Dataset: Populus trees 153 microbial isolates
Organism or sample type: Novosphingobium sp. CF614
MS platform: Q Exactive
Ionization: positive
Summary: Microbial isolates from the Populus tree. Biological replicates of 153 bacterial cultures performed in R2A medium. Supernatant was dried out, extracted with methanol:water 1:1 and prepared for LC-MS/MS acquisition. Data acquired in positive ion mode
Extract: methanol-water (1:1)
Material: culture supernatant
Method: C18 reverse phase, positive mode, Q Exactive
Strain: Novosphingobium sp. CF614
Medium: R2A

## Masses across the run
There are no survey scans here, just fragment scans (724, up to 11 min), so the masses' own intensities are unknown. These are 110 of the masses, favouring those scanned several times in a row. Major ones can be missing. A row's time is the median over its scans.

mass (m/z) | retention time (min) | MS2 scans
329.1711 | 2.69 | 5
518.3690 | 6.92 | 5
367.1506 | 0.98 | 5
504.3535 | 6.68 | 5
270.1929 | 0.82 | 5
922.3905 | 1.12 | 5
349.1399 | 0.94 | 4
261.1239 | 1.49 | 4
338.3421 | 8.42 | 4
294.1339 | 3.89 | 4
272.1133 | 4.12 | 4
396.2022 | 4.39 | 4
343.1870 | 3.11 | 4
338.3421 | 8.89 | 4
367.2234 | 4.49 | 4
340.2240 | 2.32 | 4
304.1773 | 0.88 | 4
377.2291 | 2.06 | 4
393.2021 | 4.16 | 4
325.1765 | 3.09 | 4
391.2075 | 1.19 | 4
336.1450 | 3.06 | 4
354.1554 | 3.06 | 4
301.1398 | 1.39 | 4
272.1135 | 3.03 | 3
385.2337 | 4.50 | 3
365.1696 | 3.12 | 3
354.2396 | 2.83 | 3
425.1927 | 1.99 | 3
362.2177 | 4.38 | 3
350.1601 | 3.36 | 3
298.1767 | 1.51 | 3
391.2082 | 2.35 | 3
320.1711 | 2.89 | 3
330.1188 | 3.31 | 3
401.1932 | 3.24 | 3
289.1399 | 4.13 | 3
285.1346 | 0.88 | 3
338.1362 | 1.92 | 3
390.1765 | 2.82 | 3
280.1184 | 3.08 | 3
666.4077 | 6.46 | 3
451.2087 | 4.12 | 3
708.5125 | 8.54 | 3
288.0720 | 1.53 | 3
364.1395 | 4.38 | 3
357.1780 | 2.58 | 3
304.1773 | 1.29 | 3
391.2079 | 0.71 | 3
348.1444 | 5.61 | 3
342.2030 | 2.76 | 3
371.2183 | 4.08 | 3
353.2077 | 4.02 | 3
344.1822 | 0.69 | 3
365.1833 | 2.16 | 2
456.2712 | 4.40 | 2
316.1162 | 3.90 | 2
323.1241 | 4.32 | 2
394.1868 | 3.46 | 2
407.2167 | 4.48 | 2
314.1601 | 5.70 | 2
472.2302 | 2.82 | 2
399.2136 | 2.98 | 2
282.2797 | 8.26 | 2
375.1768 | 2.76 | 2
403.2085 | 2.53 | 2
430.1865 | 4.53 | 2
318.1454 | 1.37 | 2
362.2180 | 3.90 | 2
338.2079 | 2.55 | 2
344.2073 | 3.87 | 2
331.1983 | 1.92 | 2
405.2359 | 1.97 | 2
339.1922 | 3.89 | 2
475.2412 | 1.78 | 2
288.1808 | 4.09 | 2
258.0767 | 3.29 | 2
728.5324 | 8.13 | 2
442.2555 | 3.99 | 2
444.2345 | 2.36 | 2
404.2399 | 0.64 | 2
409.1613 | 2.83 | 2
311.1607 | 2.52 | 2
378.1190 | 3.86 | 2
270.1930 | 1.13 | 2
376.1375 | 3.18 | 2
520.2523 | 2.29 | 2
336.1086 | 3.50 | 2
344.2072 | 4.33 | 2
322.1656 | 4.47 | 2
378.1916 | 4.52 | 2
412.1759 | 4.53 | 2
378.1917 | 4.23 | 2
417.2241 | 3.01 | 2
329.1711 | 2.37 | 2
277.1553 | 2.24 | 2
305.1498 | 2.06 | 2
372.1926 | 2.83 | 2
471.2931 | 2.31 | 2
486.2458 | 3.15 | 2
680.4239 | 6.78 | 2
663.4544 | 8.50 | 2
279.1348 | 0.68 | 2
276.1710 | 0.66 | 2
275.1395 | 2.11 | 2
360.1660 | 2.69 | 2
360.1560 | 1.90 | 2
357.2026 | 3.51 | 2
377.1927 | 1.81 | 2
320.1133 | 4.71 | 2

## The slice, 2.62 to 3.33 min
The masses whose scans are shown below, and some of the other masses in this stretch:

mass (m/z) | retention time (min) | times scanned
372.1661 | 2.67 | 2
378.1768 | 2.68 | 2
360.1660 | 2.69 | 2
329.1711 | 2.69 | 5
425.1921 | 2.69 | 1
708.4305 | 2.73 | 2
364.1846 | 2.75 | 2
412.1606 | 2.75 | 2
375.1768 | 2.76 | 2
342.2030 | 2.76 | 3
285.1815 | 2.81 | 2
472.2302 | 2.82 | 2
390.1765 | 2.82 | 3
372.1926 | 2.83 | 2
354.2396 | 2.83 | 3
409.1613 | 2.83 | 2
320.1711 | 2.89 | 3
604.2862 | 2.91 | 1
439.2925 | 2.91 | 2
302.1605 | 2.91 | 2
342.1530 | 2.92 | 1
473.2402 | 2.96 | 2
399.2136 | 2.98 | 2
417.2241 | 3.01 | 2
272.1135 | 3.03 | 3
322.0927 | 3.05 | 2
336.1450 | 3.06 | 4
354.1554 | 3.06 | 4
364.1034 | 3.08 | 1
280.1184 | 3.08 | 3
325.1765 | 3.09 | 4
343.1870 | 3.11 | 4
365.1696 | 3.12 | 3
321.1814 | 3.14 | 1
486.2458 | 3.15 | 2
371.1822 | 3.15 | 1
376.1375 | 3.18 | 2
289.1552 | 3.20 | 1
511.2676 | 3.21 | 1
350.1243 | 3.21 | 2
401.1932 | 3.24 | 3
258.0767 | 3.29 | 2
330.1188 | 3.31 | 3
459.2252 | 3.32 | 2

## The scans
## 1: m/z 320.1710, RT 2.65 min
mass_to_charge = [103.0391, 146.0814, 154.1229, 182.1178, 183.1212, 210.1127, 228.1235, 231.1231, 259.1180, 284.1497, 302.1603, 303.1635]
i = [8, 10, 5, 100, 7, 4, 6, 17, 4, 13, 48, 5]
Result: C14H26NO7+; most likely C14H25NO7 as [M+H]+. No structure assigned. Estimated probability 0.99.
Peaks:
- 103.0391 C4H7O3+
- 146.0814 C6H12NO3+
- 154.1229 C9H16NO+
- 182.1178 C10H16NO2+
- 228.1235 C11H18NO4+ loss of C3H8O3
- 231.1231 C11H19O5+ loss of C3H7NO2
- 284.1497 C14H22NO5+ loss of 2 H2O
- 302.1603 C14H24NO6+ loss of H2O

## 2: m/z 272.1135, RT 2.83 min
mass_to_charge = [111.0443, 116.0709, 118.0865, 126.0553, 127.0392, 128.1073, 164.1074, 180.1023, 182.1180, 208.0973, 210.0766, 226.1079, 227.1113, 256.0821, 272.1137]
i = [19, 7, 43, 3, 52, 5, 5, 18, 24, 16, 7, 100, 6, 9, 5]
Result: C12H18NO6+; most likely C12H17NO6 as [M+H]+. No structure assigned. Estimated probability 0.95. Class: Carboxylic acids and derivatives.
Peaks:
- 111.0443 C6H7O2+
- 116.0709 C5H10NO2+
- 118.0865 C5H12NO2+
- 127.0392 C6H7O3+
- 128.1073 C7H14NO+
- 164.1074 C10H14NO+
- 180.1023 C10H14NO2+ loss of C2H4O4
- 182.1180 C10H16NO2+ loss of C2H2O4
- 208.0973 C11H14NO3+ loss of CH2O2 + H2O
- 210.0766 C10H12NO4+ loss of C2H6O2
- 226.1079 C11H16NO4+ loss of CH2O2
- 256.0821 C11H14NO6+ loss of CH4
- 272.1137 C12H18NO6+ precursor

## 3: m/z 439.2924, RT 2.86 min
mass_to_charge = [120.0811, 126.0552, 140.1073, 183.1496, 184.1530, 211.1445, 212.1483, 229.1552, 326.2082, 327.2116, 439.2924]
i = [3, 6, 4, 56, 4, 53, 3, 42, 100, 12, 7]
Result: C22H39N4O5+; most likely C22H38N4O5 as [M+H]+. No structure assigned. Estimated probability 0.99.
Peaks:
- 126.0552 C6H8NO2+
- 183.1496 C10H19N2O+
- 211.1445 C11H19N2O2+
- 229.1552 C11H21N2O3+
- 326.2082 C16H28N3O4+
- 439.2924 C22H39N4O5+ precursor
Ranked candidates for C22H38N4O5 [M+H]+:
- CC(C)CC(N)C(=O)N1CCCC1C(=O)N1CCCC1C(=O)NC(CC(C)C)C(=O)O 0.09
- CCC(C)C(N)C(=O)N1CCCC1C(=O)N1CCCC1C(=O)NC(CC(C)C)C(=O)O (in silico) 0.07
- CCC(C)C(NC(=O)C1CCCN1C(=O)C1CCCN1C(=O)C(N)CC(C)C)C(=O)O (in silico) 0.04
- CCC(C)C(N)C(=O)N1CCCC1C(=O)N1CCCC1C(=O)NC(C(=O)O)C(C)CC (in silico) 0.04
- none of these 0.76

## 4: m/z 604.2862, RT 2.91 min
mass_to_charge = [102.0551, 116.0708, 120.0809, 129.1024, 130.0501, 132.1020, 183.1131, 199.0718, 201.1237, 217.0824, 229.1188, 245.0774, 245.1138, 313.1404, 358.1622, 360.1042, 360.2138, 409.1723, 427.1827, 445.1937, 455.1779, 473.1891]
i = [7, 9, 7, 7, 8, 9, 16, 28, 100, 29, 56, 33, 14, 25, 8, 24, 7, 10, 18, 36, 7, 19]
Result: C25H42N5O12+; most likely C25H41N5O12 as [M+H]+. No structure assigned. Estimated probability 0.98.
Peaks:
- 102.0551 C4H8NO2+
- 116.0708 C5H10NO2+
- 120.0809 C8H10N+
- 129.1024 C6H13N2O+
- 130.0501 C5H8NO3+
- 132.1020 C6H14NO2+
- 183.1131 C9H15N2O2+
- 199.0718 C8H11N2O4+
- 201.1237 C9H17N2O3+
- 217.0824 C8H13N2O5+
- 229.1188 C10H17N2O4+
- 245.0774 C9H13N2O6+
- 245.1138 C10H17N2O5+
- 313.1404 C14H21N2O6+
- 358.1622 C15H24N3O7+
- 360.1042 C13H18N3O9+
- 360.2138 C16H30N3O6+
- 445.1937 C18H29N4O9+
- 455.1779 C19H27N4O9+
- 473.1891 C19H29N4O10+

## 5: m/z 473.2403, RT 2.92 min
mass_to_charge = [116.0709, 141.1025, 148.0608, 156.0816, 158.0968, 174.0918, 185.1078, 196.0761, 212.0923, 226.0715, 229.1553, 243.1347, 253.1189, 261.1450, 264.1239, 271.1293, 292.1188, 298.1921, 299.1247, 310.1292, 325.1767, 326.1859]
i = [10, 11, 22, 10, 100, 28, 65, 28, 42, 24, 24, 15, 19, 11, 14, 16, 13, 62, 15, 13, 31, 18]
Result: C24H33N4O6+; most likely C24H32N4O6 as [M+H]+. No structure assigned. Estimated probability 0.88.
Peaks:
- 116.0709 C5H10NO2+
- 141.1025 C7H13N2O+
- 148.0608 C5H10NO4+
- 156.0816 C11H10N+
- 158.0968 C11H12N+
- 174.0918 C11H12NO+
- 185.1078 C12H13N2+
- 196.0761 C13H10NO+
- 212.0923 C10H14NO4+
- 226.0715 C10H12NO5+
- 229.1553 C11H21N2O3+
- 243.1347 C11H19N2O4+
- 253.1189 C12H17N2O4+
- 261.1450 C11H21N2O5+
- 264.1239 C14H18NO4+
- 271.1293 C12H19N2O5+
- 292.1188 C15H18NO5+
- 298.1921 C18H24N3O+
- 299.1247 C13H19N2O6+
- 310.1292 C15H20NO6+
- 325.1767 C16H25N2O5+
- 326.1859 C19H24N3O2+

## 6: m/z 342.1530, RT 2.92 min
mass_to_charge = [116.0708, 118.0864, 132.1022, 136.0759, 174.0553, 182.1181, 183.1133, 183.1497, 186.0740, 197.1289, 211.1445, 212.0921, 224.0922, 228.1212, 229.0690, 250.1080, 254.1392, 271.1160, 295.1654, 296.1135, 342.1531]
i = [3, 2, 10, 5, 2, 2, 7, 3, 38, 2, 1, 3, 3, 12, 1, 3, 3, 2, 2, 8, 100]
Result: This mass peaks at the same time as that of scan 1, and the two masses fit one molecule, C14H25NO7, as [M+H]+ there and [M+Na]+ here. The ion is then C14H25NNaO7+.
Peaks:
- 116.0708 C5H10NO2+
- 118.0864 C5H12NO2+
- 132.1022 C6H14NO2+
- 136.0759 C8H10NO+
- 174.0553 C10H8NO2+
- 182.1181 C10H16NO2+
- 186.0740 C6H13NNaO4+
- 212.0921 C10H14NO4+
- 224.0922 C11H14NO4+
- 228.1212 C9H19NNaO4+
- 250.1080 C13H16NO4+
- 254.1392 C13H20NO4+
- 271.1160 C11H20NaO6+ loss of C3H5NO
- 342.1531 C14H25NNaO7+ precursor

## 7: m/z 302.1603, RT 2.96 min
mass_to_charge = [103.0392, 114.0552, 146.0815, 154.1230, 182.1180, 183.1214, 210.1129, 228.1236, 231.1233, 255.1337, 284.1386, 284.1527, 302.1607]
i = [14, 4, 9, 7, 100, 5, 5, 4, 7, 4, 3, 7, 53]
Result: This mass peaks at the same time as that of scan 1, and the two masses fit one molecule, C14H25NO7, as [M+H]+ there and [M+H-H2O]+ here. The ion is then C14H24NO6+.
Peaks:
- 103.0392 C4H7O3+
- 114.0552 C5H8NO2+
- 146.0815 C6H12NO3+
- 154.1230 C9H16NO+
- 182.1180 C10H16NO2+
- 210.1129 C11H16NO3+ loss of C3H8O3
- 228.1236 C11H18NO4+ loss of C3H6O2
- 231.1233 C11H19O5+ loss of C3H5NO
- 302.1607 C14H24NO6+ precursor

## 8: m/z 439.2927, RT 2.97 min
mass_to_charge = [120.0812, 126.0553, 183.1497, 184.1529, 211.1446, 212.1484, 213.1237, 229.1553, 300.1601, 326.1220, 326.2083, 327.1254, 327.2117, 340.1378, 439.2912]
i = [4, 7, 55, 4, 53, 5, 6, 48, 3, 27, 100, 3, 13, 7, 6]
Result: C22H39N4O5+; most likely C22H38N4O5 as [M+H]+. No structure assigned. Estimated probability 0.98.
Peaks:
- 120.0812 C8H10N+
- 126.0553 C6H8NO2+
- 183.1497 C10H19N2O+
- 211.1446 C11H19N2O2+
- 213.1237 C10H17N2O3+
- 229.1553 C11H21N2O3+
- 326.2083 C16H28N3O4+
- 439.2912 C22H39N4O5+ precursor
Ranked candidates for C22H38N4O5 [M+H]+:
- CC(C)CC(N)C(=O)N1CCCC1C(=O)N1CCCC1C(=O)NC(CC(C)C)C(=O)O 0.09
- CCC(C)C(N)C(=O)N1CCCC1C(=O)N1CCCC1C(=O)NC(CC(C)C)C(=O)O (in silico) 0.07
- CCC(C)C(NC(=O)C1CCCN1C(=O)C1CCCN1C(=O)C(N)CC(C)C)C(=O)O (in silico) 0.04
- CCC(C)C(N)C(=O)N1CCCC1C(=O)N1CCCC1C(=O)NC(C(=O)O)C(C)CC (in silico) 0.04
- none of these 0.76

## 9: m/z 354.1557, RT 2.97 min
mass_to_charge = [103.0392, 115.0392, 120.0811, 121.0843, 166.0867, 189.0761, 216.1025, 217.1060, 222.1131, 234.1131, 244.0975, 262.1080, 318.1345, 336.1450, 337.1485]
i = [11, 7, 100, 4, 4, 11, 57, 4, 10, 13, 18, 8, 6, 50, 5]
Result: Ion formula C17H24NO7+; adduct and structure open. Estimated probability 1.00.
Peaks:
- 103.0392 C4H7O3+
- 115.0392 C5H7O3+
- 120.0811 C8H10N+
- 166.0867 C9H12NO2+
- 189.0761 C8H13O5+
- 216.1025 C13H14NO2+
- 222.1131 C12H16NO3+
- 234.1131 C13H16NO3+
- 244.0975 C14H14NO3+
- 262.1080 C14H16NO4+ loss of C3H8O3
- 318.1345 C17H20NO5+ loss of 2 H2O
- 336.1450 C17H22NO6+ loss of H2O

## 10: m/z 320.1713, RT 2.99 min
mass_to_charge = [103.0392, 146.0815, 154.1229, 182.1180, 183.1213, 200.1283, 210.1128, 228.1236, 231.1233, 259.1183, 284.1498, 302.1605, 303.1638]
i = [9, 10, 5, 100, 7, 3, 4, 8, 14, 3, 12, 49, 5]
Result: C14H26NO7+; most likely C14H25NO7 as [M+H]+. No structure assigned. Estimated probability 0.99. Class: Carboxylic acids and derivatives.
Peaks:
- 103.0392 C4H7O3+
- 146.0815 C6H12NO3+
- 154.1229 C9H16NO+
- 182.1180 C10H16NO2+
- 210.1128 C11H16NO3+
- 228.1236 C11H18NO4+ loss of C3H8O3
- 231.1233 C11H19O5+ loss of C3H7NO2
- 284.1498 C14H22NO5+ loss of 2 H2O
- 302.1605 C14H24NO6+ loss of H2O

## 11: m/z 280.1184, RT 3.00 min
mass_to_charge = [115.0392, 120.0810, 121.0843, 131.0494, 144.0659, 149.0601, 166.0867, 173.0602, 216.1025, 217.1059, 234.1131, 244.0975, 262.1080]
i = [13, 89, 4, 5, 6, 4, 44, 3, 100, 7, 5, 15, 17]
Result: Ion formula C14H18NO5+; adduct and structure open. Estimated probability 1.00. Class: Carboxylic acids and derivatives.
Peaks:
- 115.0392 C5H7O3+
- 120.0810 C8H10N+
- 131.0494 C9H7O+
- 144.0659 C6H10NO3+
- 166.0867 C9H12NO2+
- 216.1025 C13H14NO2+ loss of CH2O2 + H2O
- 234.1131 C13H16NO3+ loss of CH2O2
- 244.0975 C14H14NO3+ loss of 2 H2O
- 262.1080 C14H16NO4+ loss of H2O

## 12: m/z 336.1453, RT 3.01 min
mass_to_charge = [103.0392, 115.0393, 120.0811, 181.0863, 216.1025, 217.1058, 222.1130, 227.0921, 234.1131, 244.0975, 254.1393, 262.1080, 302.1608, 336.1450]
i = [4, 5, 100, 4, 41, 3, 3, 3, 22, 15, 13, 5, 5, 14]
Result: Ion formula C17H22NO6+; adduct and structure open. Estimated probability 0.97.
Peaks:
- 103.0392 C4H7O3+
- 115.0393 C5H7O3+
- 120.0811 C8H10N+
- 181.0863 C10H13O3+
- 216.1025 C13H14NO2+
- 234.1131 C13H16NO3+
- 244.0975 C14H14NO3+ loss of C3H8O3
- 254.1393 C13H20NO4+ loss of C4H2O2
- 262.1080 C14H16NO4+ loss of C3H6O2
- 336.1450 C17H22NO6+ precursor

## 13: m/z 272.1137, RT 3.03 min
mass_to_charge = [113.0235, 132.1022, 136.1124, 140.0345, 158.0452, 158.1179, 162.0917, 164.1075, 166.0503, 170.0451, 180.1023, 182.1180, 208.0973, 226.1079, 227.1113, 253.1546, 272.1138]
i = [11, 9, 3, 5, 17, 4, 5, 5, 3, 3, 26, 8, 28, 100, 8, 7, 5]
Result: C12H18NO6+; most likely C12H17NO6 as [M+H]+. No structure assigned. Estimated probability 0.94.
Peaks:
- 113.0235 C5H5O3+
- 132.1022 C6H14NO2+
- 140.0345 C6H6NO3+
- 158.0452 C6H8NO4+
- 162.0917 C10H12NO+
- 164.1075 C10H14NO+
- 180.1023 C10H14NO2+ loss of C2H4O4
- 182.1180 C10H16NO2+ loss of C2H2O4
- 208.0973 C11H14NO3+ loss of CH2O2 + H2O
- 226.1079 C11H16NO4+ loss of CH2O2
- 272.1138 C12H18NO6+ precursor

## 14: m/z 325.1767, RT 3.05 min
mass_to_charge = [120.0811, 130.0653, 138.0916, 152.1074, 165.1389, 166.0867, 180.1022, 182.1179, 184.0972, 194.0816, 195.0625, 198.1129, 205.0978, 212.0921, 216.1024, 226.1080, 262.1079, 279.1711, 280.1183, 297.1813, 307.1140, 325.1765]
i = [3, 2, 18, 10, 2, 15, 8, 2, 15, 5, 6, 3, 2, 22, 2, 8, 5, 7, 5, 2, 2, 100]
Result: Ion formula probably C16H25N2O5+. Estimated probability 0.76.
Peaks:
- 120.0811 C8H10N+
- 130.0653 C9H8N+
- 138.0916 C8H12NO+
- 152.1074 C9H14NO+
- 165.1389 C10H17N2+
- 166.0867 C9H12NO2+
- 180.1022 C10H14NO2+
- 182.1179 C10H16NO2+
- 184.0972 C9H14NO3+
- 194.0816 C10H12NO3+
- 198.1129 C10H16NO3+
- 205.0978 C11H13N2O2+
- 212.0921 C10H14NO4+
- 216.1024 C13H14NO2+
- 226.1080 C11H16NO4+ loss of C5H9NO
- 262.1079 C14H16NO4+
- 279.1711 C15H23N2O3+ loss of CH2O2
- 280.1183 C14H18NO5+ loss of C2H7N
- 297.1813 C15H25N2O4+ loss of CO
- 325.1765 C16H25N2O5+ precursor

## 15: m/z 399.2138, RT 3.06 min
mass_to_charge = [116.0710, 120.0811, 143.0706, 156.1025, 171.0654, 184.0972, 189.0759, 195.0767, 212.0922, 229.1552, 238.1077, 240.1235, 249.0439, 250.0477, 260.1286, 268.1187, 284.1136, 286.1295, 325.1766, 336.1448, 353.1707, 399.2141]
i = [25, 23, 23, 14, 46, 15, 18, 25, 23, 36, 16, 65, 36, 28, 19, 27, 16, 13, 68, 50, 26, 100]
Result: C19H31N2O7+; most likely C19H30N2O7 as [M+H]+. No structure assigned. This scan alone may not settle the call. Estimated probability 0.78.
Peaks:
- 116.0710 C5H10NO2+
- 120.0811 C8H10N+
- 143.0706 C7H11O3+
- 156.1025 C8H14NO2+
- 171.0654 C8H11O4+
- 184.0972 C9H14NO3+
- 189.0759 C8H13O5+
- 195.0767 C9H11N2O3+
- 212.0922 C10H14NO4+
- 229.1552 C11H21N2O3+
- 238.1077 C12H16NO4+
- 240.1235 C12H18NO4+
- 268.1187 C13H18NO5+
- 284.1136 C13H18NO6+
- 286.1295 C13H20NO6+
- 325.1766 C16H25N2O5+ loss of C3H6O2
- 336.1448 C17H22NO6+
- 353.1707 C17H25N2O6+ loss of C2H6O
- 399.2141 C19H31N2O7+ precursor

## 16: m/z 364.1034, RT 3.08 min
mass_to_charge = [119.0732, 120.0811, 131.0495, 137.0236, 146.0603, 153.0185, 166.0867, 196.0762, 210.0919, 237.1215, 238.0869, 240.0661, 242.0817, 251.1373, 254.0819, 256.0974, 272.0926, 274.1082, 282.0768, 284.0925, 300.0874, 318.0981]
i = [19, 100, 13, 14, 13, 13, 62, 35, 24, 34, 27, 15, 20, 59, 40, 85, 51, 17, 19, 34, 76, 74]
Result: C17H18NO8+; most likely C17H17NO8 as [M+H]+. No structure assigned. Estimated probability 0.96. Class: Carboxylic acids and derivatives.
Peaks:
- 119.0732 C8H9N+•
- 120.0811 C8H10N+
- 131.0495 C9H7O+
- 137.0236 C7H5O3+
- 146.0603 C9H8NO+
- 153.0185 C7H5O4+
- 166.0867 C9H12NO2+
- 196.0762 C13H10NO+
- 210.0919 C14H12NO+
- 238.0869 C15H12NO2+
- 240.0661 C14H10NO3+
- 242.0817 C14H12NO3+
- 254.0819 C15H12NO3+
- 256.0974 C15H14NO3+
- 272.0926 C15H14NO4+ loss of C2H4O4
- 274.1082 C15H16NO4+ loss of C2H2O4
- 282.0768 C16H12NO4+
- 284.0925 C16H14NO4+ loss of CH4O4
- 300.0874 C16H14NO5+ loss of CH2O2 + H2O
- 318.0981 C16H16NO6+ loss of CH2O2

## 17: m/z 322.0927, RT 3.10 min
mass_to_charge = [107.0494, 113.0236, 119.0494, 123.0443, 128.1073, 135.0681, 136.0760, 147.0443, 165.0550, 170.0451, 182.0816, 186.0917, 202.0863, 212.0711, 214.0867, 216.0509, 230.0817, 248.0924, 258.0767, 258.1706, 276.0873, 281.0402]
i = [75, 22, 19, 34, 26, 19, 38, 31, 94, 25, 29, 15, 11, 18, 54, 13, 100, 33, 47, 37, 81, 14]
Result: Ion formula C15H16NO7+; adduct and structure open. Estimated probability 1.00.
Peaks:
- 107.0494 C7H7O+
- 113.0236 C5H5O3+
- 119.0494 C8H7O+
- 123.0443 C7H7O2+
- 135.0681 C8H9NO+•
- 136.0760 C8H10NO+
- 147.0443 C9H7O2+
- 165.0550 C9H9O3+
- 170.0451 C7H8NO4+
- 182.0816 C9H12NO3+
- 186.0917 C12H12NO+
- 202.0863 C12H12NO2+
- 212.0711 C13H10NO2+
- 214.0867 C13H12NO2+
- 216.0509 C8H10NO6+
- 230.0817 C13H12NO3+ loss of C2H4O4
- 248.0924 C13H14NO4+ loss of C2H2O3
- 258.0767 C14H12NO4+ loss of CH2O2 + H2O
- 276.0873 C14H14NO5+ loss of CH2O2

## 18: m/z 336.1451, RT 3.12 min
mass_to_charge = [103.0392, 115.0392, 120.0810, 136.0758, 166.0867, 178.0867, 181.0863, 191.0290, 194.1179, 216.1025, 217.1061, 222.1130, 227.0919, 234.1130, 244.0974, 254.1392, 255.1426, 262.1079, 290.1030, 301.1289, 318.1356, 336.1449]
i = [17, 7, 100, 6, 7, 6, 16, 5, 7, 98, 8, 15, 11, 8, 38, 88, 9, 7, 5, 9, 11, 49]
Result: Ion formula probably C17H22NO6+. Estimated probability 0.84.
Peaks:
- 103.0392 C4H7O3+
- 115.0392 C5H7O3+
- 120.0810 C8H10N+
- 136.0758 C8H10NO+
- 166.0867 C9H12NO2+
- 178.0867 C10H12NO2+
- 181.0863 C10H13O3+
- 194.1179 C11H16NO2+
- 216.1025 C13H14NO2+
- 222.1130 C12H16NO3+
- 227.0919 C11H15O5+
- 234.1130 C13H16NO3+
- 244.0974 C14H14NO3+ loss of C3H8O3
- 254.1392 C13H20NO4+ loss of C4H2O2
- 262.1079 C14H16NO4+ loss of C3H6O2
- 290.1030 C15H16NO5+ loss of C2H6O
- 336.1449 C17H22NO6+ precursor

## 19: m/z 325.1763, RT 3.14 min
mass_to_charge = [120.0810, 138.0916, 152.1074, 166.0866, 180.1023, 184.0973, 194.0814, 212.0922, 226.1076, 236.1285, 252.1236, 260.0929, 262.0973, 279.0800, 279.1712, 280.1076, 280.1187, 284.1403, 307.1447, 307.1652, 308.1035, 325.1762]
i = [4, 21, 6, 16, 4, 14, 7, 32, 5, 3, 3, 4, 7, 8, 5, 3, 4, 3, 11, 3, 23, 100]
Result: Ion formula probably C16H25N2O5+. Estimated probability 0.52.
Peaks:
- 120.0810 C8H10N+
- 138.0916 C8H12NO+
- 152.1074 C9H14NO+
- 166.0866 C9H12NO2+
- 180.1023 C10H14NO2+
- 184.0973 C9H14NO3+
- 194.0814 C10H12NO3+
- 212.0922 C10H14NO4+
- 226.1076 C11H16NO4+ loss of C5H9NO
- 236.1285 C13H18NO3+ loss of C3H7NO2
- 252.1236 C13H18NO4+ loss of C3H7NO
- 279.1712 C15H23N2O3+ loss of CH2O2
- 280.1187 C14H18NO5+ loss of C2H7N
- 307.1652 C16H23N2O4+ loss of H2O
- 325.1762 C16H25N2O5+ precursor

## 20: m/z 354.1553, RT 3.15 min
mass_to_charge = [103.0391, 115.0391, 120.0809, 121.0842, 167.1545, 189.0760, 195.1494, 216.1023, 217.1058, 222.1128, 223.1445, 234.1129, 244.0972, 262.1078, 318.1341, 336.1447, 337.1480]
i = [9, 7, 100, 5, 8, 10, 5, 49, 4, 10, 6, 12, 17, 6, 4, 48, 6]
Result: C17H24NO7+; most likely C17H23NO7 as [M+H]+. No structure assigned. Estimated probability 1.00.
Peaks:
- 103.0391 C4H7O3+
- 115.0391 C5H7O3+
- 120.0809 C8H10N+
- 189.0760 C8H13O5+
- 216.1023 C13H14NO2+
- 222.1128 C12H16NO3+
- 234.1129 C13H16NO3+
- 244.0972 C14H14NO3+
- 262.1078 C14H16NO4+ loss of C3H8O3
- 318.1341 C17H20NO5+ loss of 2 H2O
- 336.1447 C17H22NO6+ loss of H2O

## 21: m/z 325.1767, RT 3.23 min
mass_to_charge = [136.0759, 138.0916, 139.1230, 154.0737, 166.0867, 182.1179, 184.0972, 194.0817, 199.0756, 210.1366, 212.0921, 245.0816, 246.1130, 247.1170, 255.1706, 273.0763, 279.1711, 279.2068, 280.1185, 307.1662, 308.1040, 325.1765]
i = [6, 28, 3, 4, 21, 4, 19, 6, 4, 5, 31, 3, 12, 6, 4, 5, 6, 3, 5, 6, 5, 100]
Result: Ion formula probably C16H25N2O5+. Estimated probability 0.88.
Peaks:
- 136.0759 C8H10NO+
- 138.0916 C8H12NO+
- 139.1230 C8H15N2+
- 154.0737 C7H10N2O2+•
- 166.0867 C9H12NO2+
- 182.1179 C10H16NO2+
- 184.0972 C9H14NO3+
- 194.0817 C10H12NO3+
- 199.0756 C13H11O2+
- 210.1366 C11H18N2O2+•
- 212.0921 C10H14NO4+
- 246.1130 C14H16NO3+
- 255.1706 C13H23N2O3+ loss of C3H2O2
- 279.1711 C15H23N2O3+ loss of CH2O2
- 280.1185 C14H18NO5+ loss of C2H7N
- 307.1662 C16H23N2O4+ loss of H2O
- 325.1765 C16H25N2O5+ precursor

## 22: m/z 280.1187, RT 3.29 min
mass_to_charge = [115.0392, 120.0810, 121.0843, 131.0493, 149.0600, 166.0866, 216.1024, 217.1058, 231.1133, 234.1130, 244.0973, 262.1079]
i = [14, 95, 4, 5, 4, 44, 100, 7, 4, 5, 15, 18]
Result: C14H18NO5+; most likely C14H17NO5 as [M+H]+. No structure assigned. Estimated probability 1.00.
Peaks:
- 115.0392 C5H7O3+
- 120.0810 C8H10N+
- 131.0493 C9H7O+
- 166.0866 C9H12NO2+
- 216.1024 C13H14NO2+ loss of CH2O2 + H2O
- 234.1130 C13H16NO3+ loss of CH2O2
- 244.0973 C14H14NO3+ loss of 2 H2O
- 262.1079 C14H16NO4+ loss of H2O
Ranked candidates for C14H17NO5 [M+H]+:
- 5-[[(1S)-1-carboxy-2-phenylethyl]amino]-5-oxopentanoic acid, O=C(O)CCCC(=O)NC(Cc1ccccc1)C(=O)O 0.14
- CC(CC(=O)NC(Cc1ccccc1)C(=O)O)C(=O)O (in silico) 0.04
- CC(CC(=O)O)C(=O)NC(Cc1ccccc1)C(=O)O (in silico) 0.04
- none of these 0.78

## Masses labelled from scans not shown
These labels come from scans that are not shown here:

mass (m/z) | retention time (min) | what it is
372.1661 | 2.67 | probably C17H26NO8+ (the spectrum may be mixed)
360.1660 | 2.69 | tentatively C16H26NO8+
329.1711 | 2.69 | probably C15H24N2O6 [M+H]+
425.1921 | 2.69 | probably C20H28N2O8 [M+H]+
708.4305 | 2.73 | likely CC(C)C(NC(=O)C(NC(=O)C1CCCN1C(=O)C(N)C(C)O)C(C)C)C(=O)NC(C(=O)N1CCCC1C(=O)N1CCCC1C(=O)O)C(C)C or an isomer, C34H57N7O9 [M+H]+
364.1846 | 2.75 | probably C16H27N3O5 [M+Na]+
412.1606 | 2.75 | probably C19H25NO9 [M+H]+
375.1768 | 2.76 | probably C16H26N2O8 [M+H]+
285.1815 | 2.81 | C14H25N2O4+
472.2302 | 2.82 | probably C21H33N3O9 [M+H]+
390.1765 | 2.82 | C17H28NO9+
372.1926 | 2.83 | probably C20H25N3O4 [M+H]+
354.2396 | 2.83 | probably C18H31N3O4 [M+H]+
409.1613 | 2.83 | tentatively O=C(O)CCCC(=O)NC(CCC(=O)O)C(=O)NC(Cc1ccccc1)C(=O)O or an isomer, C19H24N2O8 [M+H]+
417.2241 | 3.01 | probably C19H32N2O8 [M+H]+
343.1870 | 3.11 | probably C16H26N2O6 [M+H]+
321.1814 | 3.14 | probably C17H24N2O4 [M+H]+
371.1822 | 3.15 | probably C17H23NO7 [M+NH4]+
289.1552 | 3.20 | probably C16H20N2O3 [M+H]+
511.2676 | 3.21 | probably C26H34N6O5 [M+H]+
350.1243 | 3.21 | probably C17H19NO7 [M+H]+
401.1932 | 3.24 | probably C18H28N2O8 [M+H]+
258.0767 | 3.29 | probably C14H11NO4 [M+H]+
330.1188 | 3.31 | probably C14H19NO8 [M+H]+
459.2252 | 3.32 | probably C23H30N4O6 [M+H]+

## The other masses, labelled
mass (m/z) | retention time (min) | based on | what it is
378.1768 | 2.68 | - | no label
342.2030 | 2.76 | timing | probably [M+H]+ of the molecule that gives 364.1846 (C16H27N3O5)
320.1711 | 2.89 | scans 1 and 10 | probably C14H25NO7 [M+H]+
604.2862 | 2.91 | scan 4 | probably C25H41N5O12 [M+H]+
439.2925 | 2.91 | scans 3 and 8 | probably C22H38N4O5 [M+H]+
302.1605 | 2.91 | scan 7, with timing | probably [M+H-H2O]+ of the molecule that gives 320.1711 (C14H25NO7)
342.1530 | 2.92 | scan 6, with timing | probably [M+Na]+ of the molecule that gives 320.1711 (C14H25NO7)
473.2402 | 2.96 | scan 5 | probably C24H32N4O6 [M+H]+
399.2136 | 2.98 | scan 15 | probably C19H30N2O7 [M+H]+
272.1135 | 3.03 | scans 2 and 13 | probably C12H17NO6 [M+H]+
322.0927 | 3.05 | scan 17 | C15H16NO7+
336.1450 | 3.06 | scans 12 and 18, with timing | probably [M+H-H2O]+ of the molecule that gives 354.1554 (C17H23NO7)
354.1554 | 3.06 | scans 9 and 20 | probably C17H23NO7 [M+H]+
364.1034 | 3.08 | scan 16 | probably C17H17NO8 [M+H]+
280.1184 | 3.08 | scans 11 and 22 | probably C14H17NO5 [M+H]+
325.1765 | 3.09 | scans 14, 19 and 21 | tentatively C16H25N2O5+
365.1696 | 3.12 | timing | probably [M+Na]+ of the molecule that gives 343.1870 (C16H26N2O6)
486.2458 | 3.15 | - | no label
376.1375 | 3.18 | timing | probably [M+Na]+ of the molecule that gives 371.1822 (C17H23NO7)

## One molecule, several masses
- At 2.75 min, 2 masses probably come from one molecule, C16H27N3O5: 364.1846 [M+Na]+ and 342.2030 [M+H]+.
- At 2.89 min, 3 masses probably come from one molecule, C14H25NO7: 320.1711 [M+H]+, 342.1530 [M+Na]+ and 302.1605 [M+H-H2O]+.
- At 3.06 min, 2 masses probably come from one molecule, C17H23NO7: 354.1554 [M+H]+ and 336.1450 [M+H-H2O]+.
- At 3.11 min, 2 masses probably come from one molecule, C16H26N2O6: 343.1870 [M+H]+ and 365.1696 [M+Na]+.
- At 3.15 min, 2 masses probably come from one molecule, C17H23NO7: 371.1822 [M+NH4]+ and 376.1375 [M+Na]+.